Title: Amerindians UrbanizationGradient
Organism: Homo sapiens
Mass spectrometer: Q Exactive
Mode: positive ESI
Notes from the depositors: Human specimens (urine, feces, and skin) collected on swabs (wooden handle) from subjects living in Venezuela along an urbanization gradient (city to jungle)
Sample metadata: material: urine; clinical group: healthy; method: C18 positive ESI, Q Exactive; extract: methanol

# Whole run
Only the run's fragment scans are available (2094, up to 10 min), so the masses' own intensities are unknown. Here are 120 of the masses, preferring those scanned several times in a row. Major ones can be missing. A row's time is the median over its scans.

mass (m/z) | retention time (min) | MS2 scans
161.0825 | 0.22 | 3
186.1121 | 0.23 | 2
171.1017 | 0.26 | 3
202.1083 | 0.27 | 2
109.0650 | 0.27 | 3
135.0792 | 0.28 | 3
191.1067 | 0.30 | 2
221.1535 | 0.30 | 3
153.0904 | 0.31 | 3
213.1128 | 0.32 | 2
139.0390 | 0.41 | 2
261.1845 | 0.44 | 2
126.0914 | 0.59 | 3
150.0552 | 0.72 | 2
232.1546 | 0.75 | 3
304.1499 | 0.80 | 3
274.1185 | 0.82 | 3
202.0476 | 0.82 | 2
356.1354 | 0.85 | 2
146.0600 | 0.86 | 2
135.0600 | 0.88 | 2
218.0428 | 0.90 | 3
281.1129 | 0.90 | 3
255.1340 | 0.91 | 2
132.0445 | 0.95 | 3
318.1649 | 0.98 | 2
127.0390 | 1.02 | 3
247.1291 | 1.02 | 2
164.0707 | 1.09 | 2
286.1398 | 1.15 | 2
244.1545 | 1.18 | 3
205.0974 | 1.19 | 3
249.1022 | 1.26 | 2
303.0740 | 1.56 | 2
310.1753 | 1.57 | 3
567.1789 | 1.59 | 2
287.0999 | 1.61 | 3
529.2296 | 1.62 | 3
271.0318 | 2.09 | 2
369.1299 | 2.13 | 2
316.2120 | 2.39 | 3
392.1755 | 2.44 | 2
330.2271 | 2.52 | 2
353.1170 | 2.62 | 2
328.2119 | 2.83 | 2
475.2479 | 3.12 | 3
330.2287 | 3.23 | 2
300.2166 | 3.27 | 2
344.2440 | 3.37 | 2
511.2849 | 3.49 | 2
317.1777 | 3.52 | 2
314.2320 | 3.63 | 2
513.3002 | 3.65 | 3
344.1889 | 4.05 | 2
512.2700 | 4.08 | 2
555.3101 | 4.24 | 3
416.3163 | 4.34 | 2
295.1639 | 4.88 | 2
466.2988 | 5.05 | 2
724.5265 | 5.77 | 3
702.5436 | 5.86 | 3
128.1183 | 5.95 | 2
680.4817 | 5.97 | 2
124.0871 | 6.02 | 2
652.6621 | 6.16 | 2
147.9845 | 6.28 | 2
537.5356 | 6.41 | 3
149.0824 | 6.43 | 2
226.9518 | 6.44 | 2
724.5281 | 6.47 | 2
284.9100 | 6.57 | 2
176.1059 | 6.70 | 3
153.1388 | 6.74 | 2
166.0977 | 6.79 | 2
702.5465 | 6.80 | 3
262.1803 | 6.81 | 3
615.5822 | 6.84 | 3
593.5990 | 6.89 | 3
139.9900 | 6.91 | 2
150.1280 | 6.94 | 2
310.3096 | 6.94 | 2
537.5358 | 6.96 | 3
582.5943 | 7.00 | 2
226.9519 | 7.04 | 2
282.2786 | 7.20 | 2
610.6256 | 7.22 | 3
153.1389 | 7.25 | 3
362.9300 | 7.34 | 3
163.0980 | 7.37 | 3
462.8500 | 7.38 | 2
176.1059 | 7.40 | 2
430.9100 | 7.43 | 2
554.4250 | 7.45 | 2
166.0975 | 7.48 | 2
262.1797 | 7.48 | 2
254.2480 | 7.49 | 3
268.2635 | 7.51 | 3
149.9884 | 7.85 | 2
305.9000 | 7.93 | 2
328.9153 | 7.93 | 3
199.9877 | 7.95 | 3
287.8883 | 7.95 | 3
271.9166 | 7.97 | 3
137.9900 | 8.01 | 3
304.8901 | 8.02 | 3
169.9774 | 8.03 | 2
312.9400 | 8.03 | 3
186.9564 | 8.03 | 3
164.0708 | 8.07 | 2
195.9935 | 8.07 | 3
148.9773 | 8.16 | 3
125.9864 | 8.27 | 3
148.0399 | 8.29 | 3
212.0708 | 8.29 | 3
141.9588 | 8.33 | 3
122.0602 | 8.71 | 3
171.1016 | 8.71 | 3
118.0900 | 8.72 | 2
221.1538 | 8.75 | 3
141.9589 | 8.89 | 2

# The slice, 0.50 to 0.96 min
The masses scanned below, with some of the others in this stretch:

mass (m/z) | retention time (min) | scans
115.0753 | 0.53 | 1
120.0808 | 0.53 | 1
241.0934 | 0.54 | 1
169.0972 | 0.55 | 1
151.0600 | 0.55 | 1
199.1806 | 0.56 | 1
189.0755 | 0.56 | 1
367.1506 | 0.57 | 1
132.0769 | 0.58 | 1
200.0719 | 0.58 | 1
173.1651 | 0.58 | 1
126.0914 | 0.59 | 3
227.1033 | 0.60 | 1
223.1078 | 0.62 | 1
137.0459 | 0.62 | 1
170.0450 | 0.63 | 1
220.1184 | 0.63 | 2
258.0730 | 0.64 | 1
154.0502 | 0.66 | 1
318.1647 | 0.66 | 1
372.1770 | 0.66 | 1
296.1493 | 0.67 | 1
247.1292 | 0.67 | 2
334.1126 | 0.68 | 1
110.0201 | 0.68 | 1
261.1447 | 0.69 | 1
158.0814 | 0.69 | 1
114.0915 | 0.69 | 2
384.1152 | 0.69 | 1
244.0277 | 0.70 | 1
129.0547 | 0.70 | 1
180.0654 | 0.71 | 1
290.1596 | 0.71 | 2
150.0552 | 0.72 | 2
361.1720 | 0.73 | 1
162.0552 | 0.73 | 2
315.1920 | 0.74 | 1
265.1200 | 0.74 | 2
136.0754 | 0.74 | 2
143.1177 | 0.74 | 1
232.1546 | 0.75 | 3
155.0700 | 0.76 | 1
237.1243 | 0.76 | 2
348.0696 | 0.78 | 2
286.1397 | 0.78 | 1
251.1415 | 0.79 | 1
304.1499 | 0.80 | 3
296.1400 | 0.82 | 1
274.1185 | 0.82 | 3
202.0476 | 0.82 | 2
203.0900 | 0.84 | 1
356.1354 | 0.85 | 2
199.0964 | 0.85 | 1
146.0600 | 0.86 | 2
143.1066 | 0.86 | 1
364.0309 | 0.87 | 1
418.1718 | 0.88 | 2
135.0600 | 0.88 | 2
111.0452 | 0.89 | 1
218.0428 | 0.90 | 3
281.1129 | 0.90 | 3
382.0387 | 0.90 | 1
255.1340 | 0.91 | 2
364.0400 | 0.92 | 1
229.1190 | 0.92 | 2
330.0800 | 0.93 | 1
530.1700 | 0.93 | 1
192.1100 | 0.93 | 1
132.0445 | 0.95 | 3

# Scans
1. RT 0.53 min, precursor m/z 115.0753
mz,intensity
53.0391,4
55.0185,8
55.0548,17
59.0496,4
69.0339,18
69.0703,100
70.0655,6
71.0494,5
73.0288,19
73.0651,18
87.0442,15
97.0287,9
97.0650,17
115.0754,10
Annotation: C6H11O2+; most likely C6H10O2 as [M+H]+. No structure assigned.
Peaks:
115.0754 C6H11O2+ precursor
97.0650 C6H9O+ loss of H2O
87.0442 C4H7O2+ loss of C2H4
73.0651 C4H9O+ loss of C2H2O
73.0288 C3H5O2+ loss of C3H6
71.0494 C4H7O+ loss of C2H4O
69.0703 C5H9+ loss of CH2O2
69.0339 C4H5O+ loss of C2H6O
59.0496 C3H7O+ loss of C3H4O
55.0548 C4H7+ loss of C2H4O2
55.0185 C3H3O+ loss of C3H8O
53.0391 C4H5+ loss of C2H6O2
Possible structures for C6H10O2 [M+H]+ (probability):
0.05 4-Methyl-2-pentenoic acid, CC(C)C=CC(=O)O
0.04 2-Hexenoic acid, CCCC=CC(=O)O
0.04 5-Hexanolide, CC1CCCC(=O)O1
0.87 not listed

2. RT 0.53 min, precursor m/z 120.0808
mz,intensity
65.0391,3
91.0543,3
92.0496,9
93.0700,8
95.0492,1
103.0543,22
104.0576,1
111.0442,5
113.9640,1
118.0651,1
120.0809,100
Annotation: Composition C8H10N+; not identified further.
Peaks:
120.0809 C8H10N+ precursor
103.0543 C8H7+ loss of NH3
93.0700 C7H9+ loss of HCN
92.0496 C6H6N+ loss of C2H4
91.0543 C7H7+ loss of CH3N
65.0391 C5H5+ loss of C3H5N

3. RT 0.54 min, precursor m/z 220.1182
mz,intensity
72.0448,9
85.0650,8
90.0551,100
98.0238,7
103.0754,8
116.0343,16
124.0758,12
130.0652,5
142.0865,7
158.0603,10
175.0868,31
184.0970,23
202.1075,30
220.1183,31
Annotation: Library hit: pantothenic acid; C9H17NO5; [M+H]+; CC(C)(CO)C(O)C(=O)NCCC(=O)O. Compound class: Organic oxygen compounds / Organooxygen compounds.
Peaks:
220.1183 C9H18NO5+ precursor
202.1075 C9H16NO4+ loss of H2O
184.0970 C9H14NO3+ loss of 2 H2O
142.0865 C7H12NO2+ loss of C2H6O3
124.0758 C7H10NO+
116.0343 C4H6NO3+
103.0754 C5H11O2+
98.0238 C4H4NO2+
90.0551 C3H8NO2+
85.0650 C5H9O+
72.0448 C3H6NO+

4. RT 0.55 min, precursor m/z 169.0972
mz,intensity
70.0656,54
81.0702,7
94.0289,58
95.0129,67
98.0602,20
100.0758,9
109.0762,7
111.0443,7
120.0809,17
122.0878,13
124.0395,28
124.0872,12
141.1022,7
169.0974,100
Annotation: C8H13N2O2+; most likely C8H12N2O2 as [M+H]+. No structure assigned.
Peaks:
169.0974 C8H13N2O2+ precursor
141.1022 C7H13N2O+ loss of CO
124.0395 C6H6NO2+ loss of C2H7N
111.0443 C6H7O2+ loss of C2H6N2
109.0762 C6H9N2+ loss of C2H4O2
100.0758 C5H10NO+ loss of C3H3NO
98.0602 C5H8NO+ loss of C3H5NO
95.0129 C5H3O2+ loss of C3H10N2
94.0289 C5H4NO+ loss of C3H9NO
81.0702 C6H9+ loss of C2H4N2O2
70.0656 C4H8N+ loss of C4H5NO2
Possible structures for C8H12N2O2 [M+H]+ (probability):
0.44 N-(3-aminopropyl)furan-2-carboxamide, NCCCNC(=O)c1ccco1
0.15 Cyclo(-Ala-Pro), CC1N=C(O)C2CCCN2C1=O
0.41 not listed

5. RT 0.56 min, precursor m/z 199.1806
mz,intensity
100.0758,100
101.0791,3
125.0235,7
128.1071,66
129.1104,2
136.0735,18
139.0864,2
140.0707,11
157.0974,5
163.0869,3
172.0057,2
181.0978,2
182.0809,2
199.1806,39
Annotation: C11H23N2O+; most likely C11H22N2O as [M+H]+. No structure assigned.
Peaks:
199.1806 C11H23N2O+ precursor
128.1071 C7H14NO+ loss of C4H9N
100.0758 C5H10NO+ loss of C6H13N
Possible structures for C11H22N2O [M+H]+ (probability):
0.14 N-(3-pyrrolidin-1-ylpropyl)butanamide, CCCC(=O)NCCCN1CCCC1
0.04 N-(3-morpholin-4-ylpropyl)cyclobutanamine, C1CC(NCCCN2CCOCC2)C1
0.04 N-(3-morpholin-4-ylpropyl)but-3-en-1-amine, C=CCCNCCCN1CCOCC1
0.78 not listed

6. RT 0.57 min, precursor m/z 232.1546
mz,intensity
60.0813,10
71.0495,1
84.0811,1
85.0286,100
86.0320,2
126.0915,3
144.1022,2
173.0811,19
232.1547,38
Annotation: CAR 4:0, C11H22NO4, [M]+ (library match). (acylcarnitine).
Peaks:
232.1547 C11H22NO4+ precursor
173.0811 C8H13O4+ loss of C3H9N
144.1022 C7H14NO2+ loss of C4H8O2
85.0286 C4H5O2+
71.0495 C4H7O+
60.0813 C3H10N+

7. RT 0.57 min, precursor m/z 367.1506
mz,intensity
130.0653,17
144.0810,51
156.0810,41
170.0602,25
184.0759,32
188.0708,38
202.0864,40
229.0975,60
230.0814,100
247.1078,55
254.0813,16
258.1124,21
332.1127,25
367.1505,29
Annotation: Formula C17H22N2O7 ([M+H]+), rings plus double bonds: 8. No structure assigned.
Peaks:
367.1505 C17H23N2O7+ precursor
332.1127 C17H18NO6+ loss of H2O + NH3
258.1124 C15H16NO3+
254.0813 C15H12NO3+
247.1078 C13H15N2O3+
230.0814 C13H12NO3+
229.0975 C13H13N2O2+
202.0864 C12H12NO2+
188.0708 C11H10NO2+
184.0759 C12H10NO+
170.0602 C11H8NO+
156.0810 C11H10N+
144.0810 C10H10N+
130.0653 C9H8N+

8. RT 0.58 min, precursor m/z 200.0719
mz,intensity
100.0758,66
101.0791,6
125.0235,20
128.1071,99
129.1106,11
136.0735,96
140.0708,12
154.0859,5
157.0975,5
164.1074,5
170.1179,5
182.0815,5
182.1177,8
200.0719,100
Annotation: C7H15NNaO2S+; most likely C7H15NO2S as [M+Na]+. No structure assigned. Another ion of the same compound would help confirm this.
Peaks:
200.0719 C7H15NNaO2S+ precursor
136.0735 C6H11NNaO+ loss of CH4OS
128.1071 C7H14NO+ loss of HNaOS
100.0758 C5H10NO+ loss of C2H5NaOS

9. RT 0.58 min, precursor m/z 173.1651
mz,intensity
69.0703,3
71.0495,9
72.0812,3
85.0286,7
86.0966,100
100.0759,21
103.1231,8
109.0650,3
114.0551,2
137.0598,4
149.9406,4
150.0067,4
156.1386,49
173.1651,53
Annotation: C9H21N2O+; most likely C9H20N2O as [M+H]+. No structure assigned. Likely class: Carboximidic acids and derivatives.
Peaks:
173.1651 C9H21N2O+ precursor
156.1386 C9H18NO+ loss of NH3
103.1231 C5H15N2+ loss of C4H6O
100.0759 C5H10NO+ loss of C4H11N
86.0966 C5H12N+ loss of C4H9NO
71.0495 C4H7O+

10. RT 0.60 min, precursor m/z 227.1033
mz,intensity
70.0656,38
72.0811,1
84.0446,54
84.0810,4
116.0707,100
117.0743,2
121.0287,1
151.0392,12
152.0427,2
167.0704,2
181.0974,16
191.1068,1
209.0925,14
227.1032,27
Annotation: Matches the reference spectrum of PyroGlu-Pro. Formula C10H14N2O4, ion [M+H]+, structure O=C(C1CCC(=O)N1)N1CCCC1C(=O)O. Compound class: Carboxylic acids and derivatives.
Peaks:
227.1032 C10H15N2O4+ precursor
209.0925 C10H13N2O3+ loss of H2O
181.0974 C9H13N2O2+ loss of CH2O2
167.0704 C9H11O3+ loss of CH4N2O
116.0707 C5H10NO2+
84.0810 C5H10N+
84.0446 C4H6NO+
72.0811 C4H10N+
70.0656 C4H8N+ pyrrolinium (proline/pyrrolidine immonium)

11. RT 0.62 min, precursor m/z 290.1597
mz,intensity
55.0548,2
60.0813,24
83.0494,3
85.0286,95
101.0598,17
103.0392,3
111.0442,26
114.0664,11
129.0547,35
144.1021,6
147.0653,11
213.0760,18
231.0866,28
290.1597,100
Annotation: [M+H]+ of CAR 6:1;O2, C13H23NO6; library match, given at the level the spectrum supports.
Peaks:
290.1597 C13H24NO6+ precursor
231.0866 C10H15O6+ loss of C3H9N
213.0760 C10H13O5+
144.1021 C7H14NO2+
129.0547 C6H9O3+
111.0442 C6H7O2+
103.0392 C4H7O3+
101.0598 C5H9O2+
85.0286 C4H5O2+
83.0494 C5H7O+
60.0813 C3H10N+
55.0548 C4H7+

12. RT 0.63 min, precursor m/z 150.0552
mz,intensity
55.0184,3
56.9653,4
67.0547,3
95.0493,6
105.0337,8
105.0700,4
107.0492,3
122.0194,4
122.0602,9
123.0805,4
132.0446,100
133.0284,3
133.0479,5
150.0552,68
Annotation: Composition C8H8NO2+; not identified further.
Peaks:
150.0552 C8H8NO2+ precursor
132.0446 C8H6NO+ loss of H2O
122.0602 C7H8NO+ loss of CO
105.0337 C7H5O+ loss of CH3NO
95.0493 C6H7O+ loss of C2HNO

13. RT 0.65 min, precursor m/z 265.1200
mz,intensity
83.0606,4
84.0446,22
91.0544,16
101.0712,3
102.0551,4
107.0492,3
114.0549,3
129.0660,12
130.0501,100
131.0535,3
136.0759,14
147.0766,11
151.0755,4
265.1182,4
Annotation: Neutral formula C13H16N2O4 ([M+H]+); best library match Phenylacetylglutamine, SMILES NC(=O)CCC(NC(=O)Cc1ccccc1)C(=O)O.
Peaks:
265.1182 C13H17N2O4+ precursor
147.0766 C5H11N2O3+
136.0759 C8H10NO+
130.0501 C5H8NO3+
129.0660 C5H9N2O2+
102.0551 C4H8NO2+
101.0712 C4H9N2O+
91.0544 C7H7+ benzyl/tropylium
84.0446 C4H6NO+
83.0606 C4H7N2+

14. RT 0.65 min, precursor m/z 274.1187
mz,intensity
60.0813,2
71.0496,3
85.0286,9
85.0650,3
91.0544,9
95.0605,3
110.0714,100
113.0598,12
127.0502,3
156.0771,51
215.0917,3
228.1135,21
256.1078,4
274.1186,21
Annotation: [M+H]+ of C14H15N3O3; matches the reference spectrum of O=C(Cc1ccccc1)NC(Cc1cnc[nH]1)C(=O)O.
Peaks:
274.1186 C14H16N3O3+ precursor
256.1078 C14H14N3O2+ loss of H2O
228.1135 C13H14N3O+ loss of CH2O2
156.0771 C6H10N3O2+
110.0714 C5H8N3+ histidine immonium
95.0605 C5H7N2+
91.0544 C7H7+ benzyl/tropylium

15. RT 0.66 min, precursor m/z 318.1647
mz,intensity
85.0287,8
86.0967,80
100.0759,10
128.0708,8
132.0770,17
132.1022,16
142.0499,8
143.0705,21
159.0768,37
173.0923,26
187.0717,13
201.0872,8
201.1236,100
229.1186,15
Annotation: C13H24N3O6+; most likely C13H23N3O6 as [M+H]+. No structure assigned.
Peaks:
229.1186 C10H17N2O4+ loss of C3H7NO2
201.1236 C9H17N2O3+
201.0872 C8H13N2O4+
187.0717 C7H11N2O4+
173.0923 C7H13N2O3+
159.0768 C6H11N2O3+
143.0705 C7H11O3+
142.0499 C6H8NO3+
132.1022 C6H14NO2+
132.0770 C4H10N3O2+
128.0708 C6H10NO2+
100.0759 C5H10NO+
86.0967 C5H12N+
85.0287 C4H5O2+

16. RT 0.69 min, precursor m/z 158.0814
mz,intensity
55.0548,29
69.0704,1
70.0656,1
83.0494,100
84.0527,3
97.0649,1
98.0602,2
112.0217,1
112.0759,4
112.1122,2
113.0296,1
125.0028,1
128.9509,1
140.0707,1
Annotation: Composition C7H12NO3+; not identified further.
Peaks:
112.0759 C6H10NO+ loss of CH2O2
83.0494 C5H7O+ loss of C2H5NO2
55.0548 C4H7+

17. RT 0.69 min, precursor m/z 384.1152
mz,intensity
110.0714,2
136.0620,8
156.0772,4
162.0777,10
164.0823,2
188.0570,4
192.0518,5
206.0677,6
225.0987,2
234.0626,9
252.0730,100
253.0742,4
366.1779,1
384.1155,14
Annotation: Level 2: S-N6-succinyladenosine | C14H17N5O8 | [M+H]+ | O=C(O)CC(Nc1ncnc2c1ncn2C1OC(CO)C(O)C1O)C(=O)O. Class: Nucleosides, nucleotides, and analogues > Purine nucleosides.
Peaks:
384.1155 C14H18N5O8+ precursor
252.0730 C9H10N5O4+
234.0626 C9H8N5O3+
206.0677 C8H8N5O2+
192.0518 C7H6N5O2+
188.0570 C8H6N5O+
162.0777 C7H8N5+
136.0620 C5H6N5+ protonated adenine

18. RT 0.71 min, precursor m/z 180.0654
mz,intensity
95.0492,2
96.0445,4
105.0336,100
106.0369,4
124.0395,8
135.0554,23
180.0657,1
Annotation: Composition C9H10NO3+; not identified further.
Peaks:
180.0657 C9H10NO3+ precursor
124.0395 C6H6NO2+ loss of C3H4O
105.0336 C7H5O+ loss of C2H5NO2

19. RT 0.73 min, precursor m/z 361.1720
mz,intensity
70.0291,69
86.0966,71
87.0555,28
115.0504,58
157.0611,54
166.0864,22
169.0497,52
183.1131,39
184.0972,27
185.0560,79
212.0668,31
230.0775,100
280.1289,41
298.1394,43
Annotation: C14H25N4O7+; most likely C14H24N4O7 as [M+H]+. No structure assigned.
Peaks:
298.1394 C13H20N3O5+ loss of CH5NO2
280.1289 C13H18N3O4+
230.0775 C8H12N3O5+
212.0668 C8H10N3O4+
185.0560 C7H9N2O4+
184.0972 C9H14NO3+
183.1131 C9H15N2O2+
169.0497 C8H9O4+
166.0864 C9H12NO2+
157.0611 C6H9N2O3+
115.0504 C4H7N2O2+
87.0555 C3H7N2O+
86.0966 C5H12N+
70.0291 C3H4NO+

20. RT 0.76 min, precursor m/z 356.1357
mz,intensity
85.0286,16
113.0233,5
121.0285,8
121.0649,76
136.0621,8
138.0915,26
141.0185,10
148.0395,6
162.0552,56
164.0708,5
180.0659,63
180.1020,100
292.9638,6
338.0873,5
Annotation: C16H22NO8+; most likely C16H21NO8 as [M+H]+. No structure assigned. Likely class: Organooxygen compounds.
Peaks:
180.1020 C10H14NO2+
180.0659 C9H10NO3+
164.0708 C9H10NO2+
162.0552 C9H8NO2+
148.0395 C8H6NO2+
141.0185 C6H5O4+
138.0915 C8H12NO+
121.0649 C8H9O+
121.0285 C7H5O2+
113.0233 C5H5O3+
85.0286 C4H5O2+
Possible structures for C16H21NO8 [M+H]+ (probability):
0.21 CC(=O)NCCc1ccc(OC2OC(C(=O)O)C(O)C(O)C2O)cc1 (in silico)
0.79 not listed

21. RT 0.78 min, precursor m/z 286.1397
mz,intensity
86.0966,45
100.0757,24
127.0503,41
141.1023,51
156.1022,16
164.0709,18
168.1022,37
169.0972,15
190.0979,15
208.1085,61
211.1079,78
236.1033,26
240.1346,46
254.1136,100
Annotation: C12H20N3O5+; most likely C12H19N3O5 as [M+H]+. No structure assigned.
Peaks:
254.1136 C11H16N3O4+ loss of CH4O
240.1346 C11H18N3O3+ loss of CH2O2
236.1033 C11H14N3O3+
211.1079 C10H15N2O3+ loss of C2H5NO2
208.1085 C10H14N3O2+ loss of C2H6O3
190.0979 C10H12N3O+
169.0972 C8H13N2O2+
168.1022 C9H14NO2+
164.0709 C9H10NO2+
156.1022 C8H14NO2+
141.1023 C7H13N2O+
127.0503 C5H7N2O2+
100.0757 C5H10NO+
86.0966 C5H12N+

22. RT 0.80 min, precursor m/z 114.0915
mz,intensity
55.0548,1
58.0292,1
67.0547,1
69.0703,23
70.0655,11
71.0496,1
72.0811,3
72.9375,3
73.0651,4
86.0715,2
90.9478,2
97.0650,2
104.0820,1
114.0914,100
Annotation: Composition C6H12NO+; not identified further.
Peaks:
114.0914 C6H12NO+ precursor
97.0650 C6H9O+ loss of NH3
73.0651 C4H9O+ loss of C2H3N
72.0811 C4H10N+ loss of C2H2O
70.0655 C4H8N+ loss of C2H4O
69.0703 C5H9+ loss of CH3NO
58.0292 C2H4NO+ loss of C4H8
55.0548 C4H7+ loss of C2H5NO

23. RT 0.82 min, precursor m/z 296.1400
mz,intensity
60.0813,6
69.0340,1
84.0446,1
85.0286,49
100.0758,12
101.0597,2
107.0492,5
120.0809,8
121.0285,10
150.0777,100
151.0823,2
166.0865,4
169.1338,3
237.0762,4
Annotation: By mass alone: 150.0777 C6H8N5+, 120.0809 C8H10N+, 100.0758 C5H10NO+, 85.0286 C4H5O2+, 60.0813 C3H10N+. Commonly read as 85.0286 (the acylcarnitine marker), though other structures fit. Formula: undetermined. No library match.

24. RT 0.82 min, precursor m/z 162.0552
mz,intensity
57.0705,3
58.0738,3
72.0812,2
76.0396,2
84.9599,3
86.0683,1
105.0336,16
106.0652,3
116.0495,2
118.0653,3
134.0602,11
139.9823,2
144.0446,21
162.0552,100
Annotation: Composition C9H8NO2+; not identified further.
Peaks:
162.0552 C9H8NO2+ precursor
144.0446 C9H6NO+ loss of H2O
134.0602 C8H8NO+ loss of CO
118.0653 C8H8N+ loss of CO2
116.0495 C8H6N+ loss of CH2O2
106.0652 C7H8N+ loss of C2O2
105.0336 C7H5O+ loss of C2H3NO

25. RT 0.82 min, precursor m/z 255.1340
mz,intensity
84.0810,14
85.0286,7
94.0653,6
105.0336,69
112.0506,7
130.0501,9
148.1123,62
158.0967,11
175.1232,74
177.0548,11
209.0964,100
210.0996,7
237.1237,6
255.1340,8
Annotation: C12H19N2O4+; most likely C12H18N2O4 as [M+H]+. No structure assigned.
Peaks:
255.1340 C12H19N2O4+ precursor
237.1237 C12H17N2O3+ loss of H2O
177.0548 C10H9O3+
175.1232 C11H15N2+ loss of CH4O4
158.0967 C11H12N+
148.1123 C10H14N+
130.0501 C5H8NO3+
105.0336 C7H5O+
94.0653 C6H8N+
85.0286 C4H5O2+
84.0810 C5H10N+
Possible structures for C12H18N2O4 [M+H]+ (probability):
0.24 pyrraline, NC(CCCCn1c(C=O)ccc1CO)C(=O)O
0.76 not listed

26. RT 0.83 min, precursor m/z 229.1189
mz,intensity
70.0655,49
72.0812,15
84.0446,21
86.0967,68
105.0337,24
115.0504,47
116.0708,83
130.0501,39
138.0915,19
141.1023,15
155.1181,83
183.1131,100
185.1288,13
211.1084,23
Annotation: Composition C10H17N2O4+; not identified further. Likely class: Carboxylic acids and derivatives.
Peaks:
211.1084 C10H15N2O3+ loss of H2O
185.1288 C9H17N2O2+ loss of CO2
183.1131 C9H15N2O2+ loss of CH2O2
155.1181 C8H15N2O+ loss of C2H2O3
141.1023 C7H13N2O+ loss of C3H4O3
138.0915 C8H12NO+ loss of C2H5NO3
130.0501 C5H8NO3+ loss of C5H9NO
116.0708 C5H10NO2+
115.0504 C4H7N2O2+
105.0337 C7H5O+
86.0967 C5H12N+
84.0446 C4H6NO+
72.0812 C4H10N+
70.0655 C4H8N+

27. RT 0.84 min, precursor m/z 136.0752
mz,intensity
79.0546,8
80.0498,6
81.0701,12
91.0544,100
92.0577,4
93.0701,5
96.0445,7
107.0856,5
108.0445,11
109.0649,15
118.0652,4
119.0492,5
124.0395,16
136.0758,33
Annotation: Composition C8H10NO+; not identified further.
Peaks:
136.0758 C8H10NO+ precursor
119.0492 C8H7O+ loss of NH3
109.0649 C7H9O+ loss of HCN
108.0445 C6H6NO+ loss of C2H4
96.0445 C5H6NO+ loss of C3H4
93.0701 C7H9+ loss of HNCO
91.0544 C7H7+ loss of CH3NO
81.0701 C6H9+ loss of C2HNO
80.0498 C5H6N+ loss of C3H4O
79.0546 C6H7+ loss of C2H3NO

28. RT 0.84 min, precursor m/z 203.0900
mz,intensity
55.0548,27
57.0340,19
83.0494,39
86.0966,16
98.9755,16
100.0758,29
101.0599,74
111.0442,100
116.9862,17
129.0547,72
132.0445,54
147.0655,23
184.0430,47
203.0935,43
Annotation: By mass alone: 129.0547 C6H9O3+, 111.0442 C6H7O2+, 101.0599 C5H9O2+, 100.0758 C5H10NO+, 83.0494 C5H7O+, 57.0340 C3H5O+, 55.0548 C4H7+. Formula: undetermined. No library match.

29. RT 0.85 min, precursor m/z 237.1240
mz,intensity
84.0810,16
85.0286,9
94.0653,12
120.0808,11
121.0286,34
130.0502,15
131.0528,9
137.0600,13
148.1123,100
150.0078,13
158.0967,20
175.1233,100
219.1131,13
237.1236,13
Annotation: C12H17N2O3+; most likely C12H16N2O3 as [M+H]+. No structure assigned.
Peaks:
237.1236 C12H17N2O3+ precursor
219.1131 C12H15N2O2+ loss of H2O
175.1233 C11H15N2+ loss of CH2O3
158.0967 C11H12N+ loss of CH5NO3
148.1123 C10H14N+ loss of C2H3NO3
137.0600 C8H9O2+
130.0502 C5H8NO3+
121.0286 C7H5O2+
120.0808 C8H10N+
94.0653 C6H8N+
85.0286 C4H5O2+
84.0810 C5H10N+

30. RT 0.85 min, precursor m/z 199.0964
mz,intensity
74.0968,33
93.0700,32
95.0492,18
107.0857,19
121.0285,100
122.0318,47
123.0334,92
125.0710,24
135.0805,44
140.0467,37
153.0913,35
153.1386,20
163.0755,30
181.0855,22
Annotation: Tentative composition C10H15O4+.
Peaks:
181.0855 C10H13O3+ loss of H2O
163.0755 C10H11O2+ loss of 2 H2O
153.0913 C9H13O2+ loss of CH2O2
140.0467 C7H8O3+•
135.0805 C9H11O+ loss of CH2O2 + H2O
121.0285 C7H5O2+
107.0857 C8H11+ loss of C2H4O4
95.0492 C6H7O+
93.0700 C7H9+

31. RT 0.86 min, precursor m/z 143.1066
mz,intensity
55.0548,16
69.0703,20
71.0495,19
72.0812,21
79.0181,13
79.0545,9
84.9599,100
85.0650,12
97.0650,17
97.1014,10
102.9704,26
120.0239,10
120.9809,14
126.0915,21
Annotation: Tentative composition C8H15O2+. Some main peaks are unassigned, so the spectrum may be mixed.

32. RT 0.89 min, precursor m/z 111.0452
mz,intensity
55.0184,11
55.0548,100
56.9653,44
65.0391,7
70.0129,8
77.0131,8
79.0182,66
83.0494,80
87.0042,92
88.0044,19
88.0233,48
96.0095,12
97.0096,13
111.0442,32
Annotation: Composition C6H7O2+; not identified further.
Peaks:
111.0442 C6H7O2+ precursor
83.0494 C5H7O+ loss of CO
79.0182 C5H3O+ loss of CH4O
65.0391 C5H5+ loss of CH2O2
55.0548 C4H7+ loss of C2O2
55.0184 C3H3O+ loss of C3H4O

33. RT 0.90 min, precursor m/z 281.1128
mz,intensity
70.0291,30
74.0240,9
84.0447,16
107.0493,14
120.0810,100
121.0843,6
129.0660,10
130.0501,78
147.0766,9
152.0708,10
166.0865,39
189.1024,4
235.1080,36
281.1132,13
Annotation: C13H17N2O5+; most likely C13H16N2O5 as [M+H]+. No structure assigned. Likely class: Carboxylic acids and derivatives.
Peaks:
281.1132 C13H17N2O5+ precursor
235.1080 C12H15N2O3+ loss of CH2O2
189.1024 C11H13N2O+ loss of C2H4O4
166.0865 C9H12NO2+
152.0708 C8H10NO2+
147.0766 C5H11N2O3+
130.0501 C5H8NO3+
129.0660 C5H9N2O2+
120.0810 C8H10N+
107.0493 C7H7O+
84.0447 C4H6NO+
74.0240 C2H4NO2+
70.0291 C3H4NO+
Possible structures for C13H16N2O5 [M+H]+ (probability):
0.10 3-hydroxyphenylacetoylglutamine, NC(=O)CCC(NC(=O)Cc1cccc(O)c1)C(=O)O
0.06 NC(=O)CCC(NC(=O)Cc1ccc(O)cc1)C(=O)O (in silico)
0.84 not listed

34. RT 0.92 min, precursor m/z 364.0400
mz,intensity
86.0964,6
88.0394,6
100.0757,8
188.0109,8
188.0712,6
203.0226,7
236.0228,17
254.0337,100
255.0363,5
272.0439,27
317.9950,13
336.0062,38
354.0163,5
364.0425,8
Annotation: By mass alone: 100.0757 C5H10NO+, 88.0394 C3H6NO2+, 86.0964 C5H12N+. Formula: undetermined. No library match.

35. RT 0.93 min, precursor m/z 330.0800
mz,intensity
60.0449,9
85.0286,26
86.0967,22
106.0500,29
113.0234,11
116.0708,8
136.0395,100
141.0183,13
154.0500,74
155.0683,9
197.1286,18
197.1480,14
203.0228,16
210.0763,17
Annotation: By mass alone: 154.0500 C7H8NO3+, 116.0708 C5H10NO2+, 113.0234 C5H5O3+, 106.0500 C3H8NO3+, 86.0967 C5H12N+, 85.0286 C4H5O2+, 60.0449 C2H6NO+. Commonly read as 86.0967 (leucine or isoleucine immonium), though other structures fit. Formula candidates: C11H17NNaO9+, score 0.46. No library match.

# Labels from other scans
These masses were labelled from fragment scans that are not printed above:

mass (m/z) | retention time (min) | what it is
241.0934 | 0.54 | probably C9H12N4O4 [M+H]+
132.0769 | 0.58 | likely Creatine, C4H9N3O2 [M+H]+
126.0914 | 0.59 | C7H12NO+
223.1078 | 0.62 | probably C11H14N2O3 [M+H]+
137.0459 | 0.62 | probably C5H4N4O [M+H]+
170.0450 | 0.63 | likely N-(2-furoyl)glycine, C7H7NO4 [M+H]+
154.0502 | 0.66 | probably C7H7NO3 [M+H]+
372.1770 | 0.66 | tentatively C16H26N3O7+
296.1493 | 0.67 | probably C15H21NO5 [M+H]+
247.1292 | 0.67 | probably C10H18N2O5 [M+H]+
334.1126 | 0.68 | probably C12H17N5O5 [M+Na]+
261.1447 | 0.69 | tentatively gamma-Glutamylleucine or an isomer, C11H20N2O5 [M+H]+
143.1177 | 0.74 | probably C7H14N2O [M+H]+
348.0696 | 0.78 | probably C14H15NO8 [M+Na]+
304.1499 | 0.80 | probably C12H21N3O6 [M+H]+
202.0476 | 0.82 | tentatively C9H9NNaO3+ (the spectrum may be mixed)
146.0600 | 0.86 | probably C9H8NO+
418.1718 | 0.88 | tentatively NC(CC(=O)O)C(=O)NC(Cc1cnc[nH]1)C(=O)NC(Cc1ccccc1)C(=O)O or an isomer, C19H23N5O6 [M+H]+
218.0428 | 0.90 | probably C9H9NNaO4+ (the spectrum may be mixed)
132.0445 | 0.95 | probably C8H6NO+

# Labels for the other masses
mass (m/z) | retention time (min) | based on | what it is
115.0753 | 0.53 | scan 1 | probably C6H10O2 [M+H]+
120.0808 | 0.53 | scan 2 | C8H10N+
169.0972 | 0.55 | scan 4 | probably C8H12N2O2 [M+H]+
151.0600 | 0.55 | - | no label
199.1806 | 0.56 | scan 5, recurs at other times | probably C11H22N2O [M+H]+ (perhaps background, or a peak's tail)
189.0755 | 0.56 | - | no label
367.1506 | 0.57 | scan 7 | probably C17H22N2O7 [M+H]+
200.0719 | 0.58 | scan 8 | probably C7H15NO2S [M+Na]+
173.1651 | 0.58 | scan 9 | probably C9H20N2O [M+H]+
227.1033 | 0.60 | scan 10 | putatively PyroGlu-Pro, C10H14N2O4 [M+H]+
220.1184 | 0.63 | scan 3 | putatively pantothenic acid, C9H17NO5 [M+H]+
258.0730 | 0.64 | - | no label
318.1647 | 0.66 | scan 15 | probably C13H23N3O6 [M+H]+
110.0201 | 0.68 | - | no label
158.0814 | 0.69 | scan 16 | C7H12NO3+
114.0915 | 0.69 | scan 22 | C6H12NO+
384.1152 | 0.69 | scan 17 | putatively S-N6-succinyladenosine, C14H17N5O8 [M+H]+
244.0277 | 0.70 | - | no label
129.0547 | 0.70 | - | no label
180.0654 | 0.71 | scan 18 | C9H10NO3+
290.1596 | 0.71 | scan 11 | putatively CAR 6:1;O2, C13H23NO6 [M+H]+
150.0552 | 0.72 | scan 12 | C8H8NO2+
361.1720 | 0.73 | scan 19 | probably C14H24N4O7 [M+H]+
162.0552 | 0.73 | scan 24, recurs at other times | C9H8NO2+ (perhaps background, or a peak's tail)
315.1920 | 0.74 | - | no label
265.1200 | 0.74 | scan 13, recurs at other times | putatively Phenylacetylglutamine, C13H16N2O4 [M+H]+ (perhaps background, or a peak's tail)
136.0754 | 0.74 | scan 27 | C8H10NO+
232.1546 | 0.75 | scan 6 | putatively CAR 4:0, C11H22NO4 [M]+
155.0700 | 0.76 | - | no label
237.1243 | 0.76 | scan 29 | probably C12H16N2O3 [M+H]+
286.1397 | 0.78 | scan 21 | probably C12H19N3O5 [M+H]+
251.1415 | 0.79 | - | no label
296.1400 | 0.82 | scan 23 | no label
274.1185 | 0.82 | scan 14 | putatively O=C(Cc1ccccc1)NC(Cc1cnc[nH]1)C(=O)O, C14H15N3O3 [M+H]+
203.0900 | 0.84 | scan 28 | no label
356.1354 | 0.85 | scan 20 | probably C16H21NO8 [M+H]+
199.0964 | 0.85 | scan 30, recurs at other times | tentatively C10H15O4+ (perhaps background, or a peak's tail)
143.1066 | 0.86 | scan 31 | tentatively C8H15O2+ (the spectrum may be mixed)
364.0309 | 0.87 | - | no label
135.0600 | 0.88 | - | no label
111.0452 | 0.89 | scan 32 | C6H7O2+
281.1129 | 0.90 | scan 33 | probably C13H16N2O5 [M+H]+
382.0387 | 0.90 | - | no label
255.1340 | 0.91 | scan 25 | probably C12H18N2O4 [M+H]+
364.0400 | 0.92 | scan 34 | no label
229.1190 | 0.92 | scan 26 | C10H17N2O4+
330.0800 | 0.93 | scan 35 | no label
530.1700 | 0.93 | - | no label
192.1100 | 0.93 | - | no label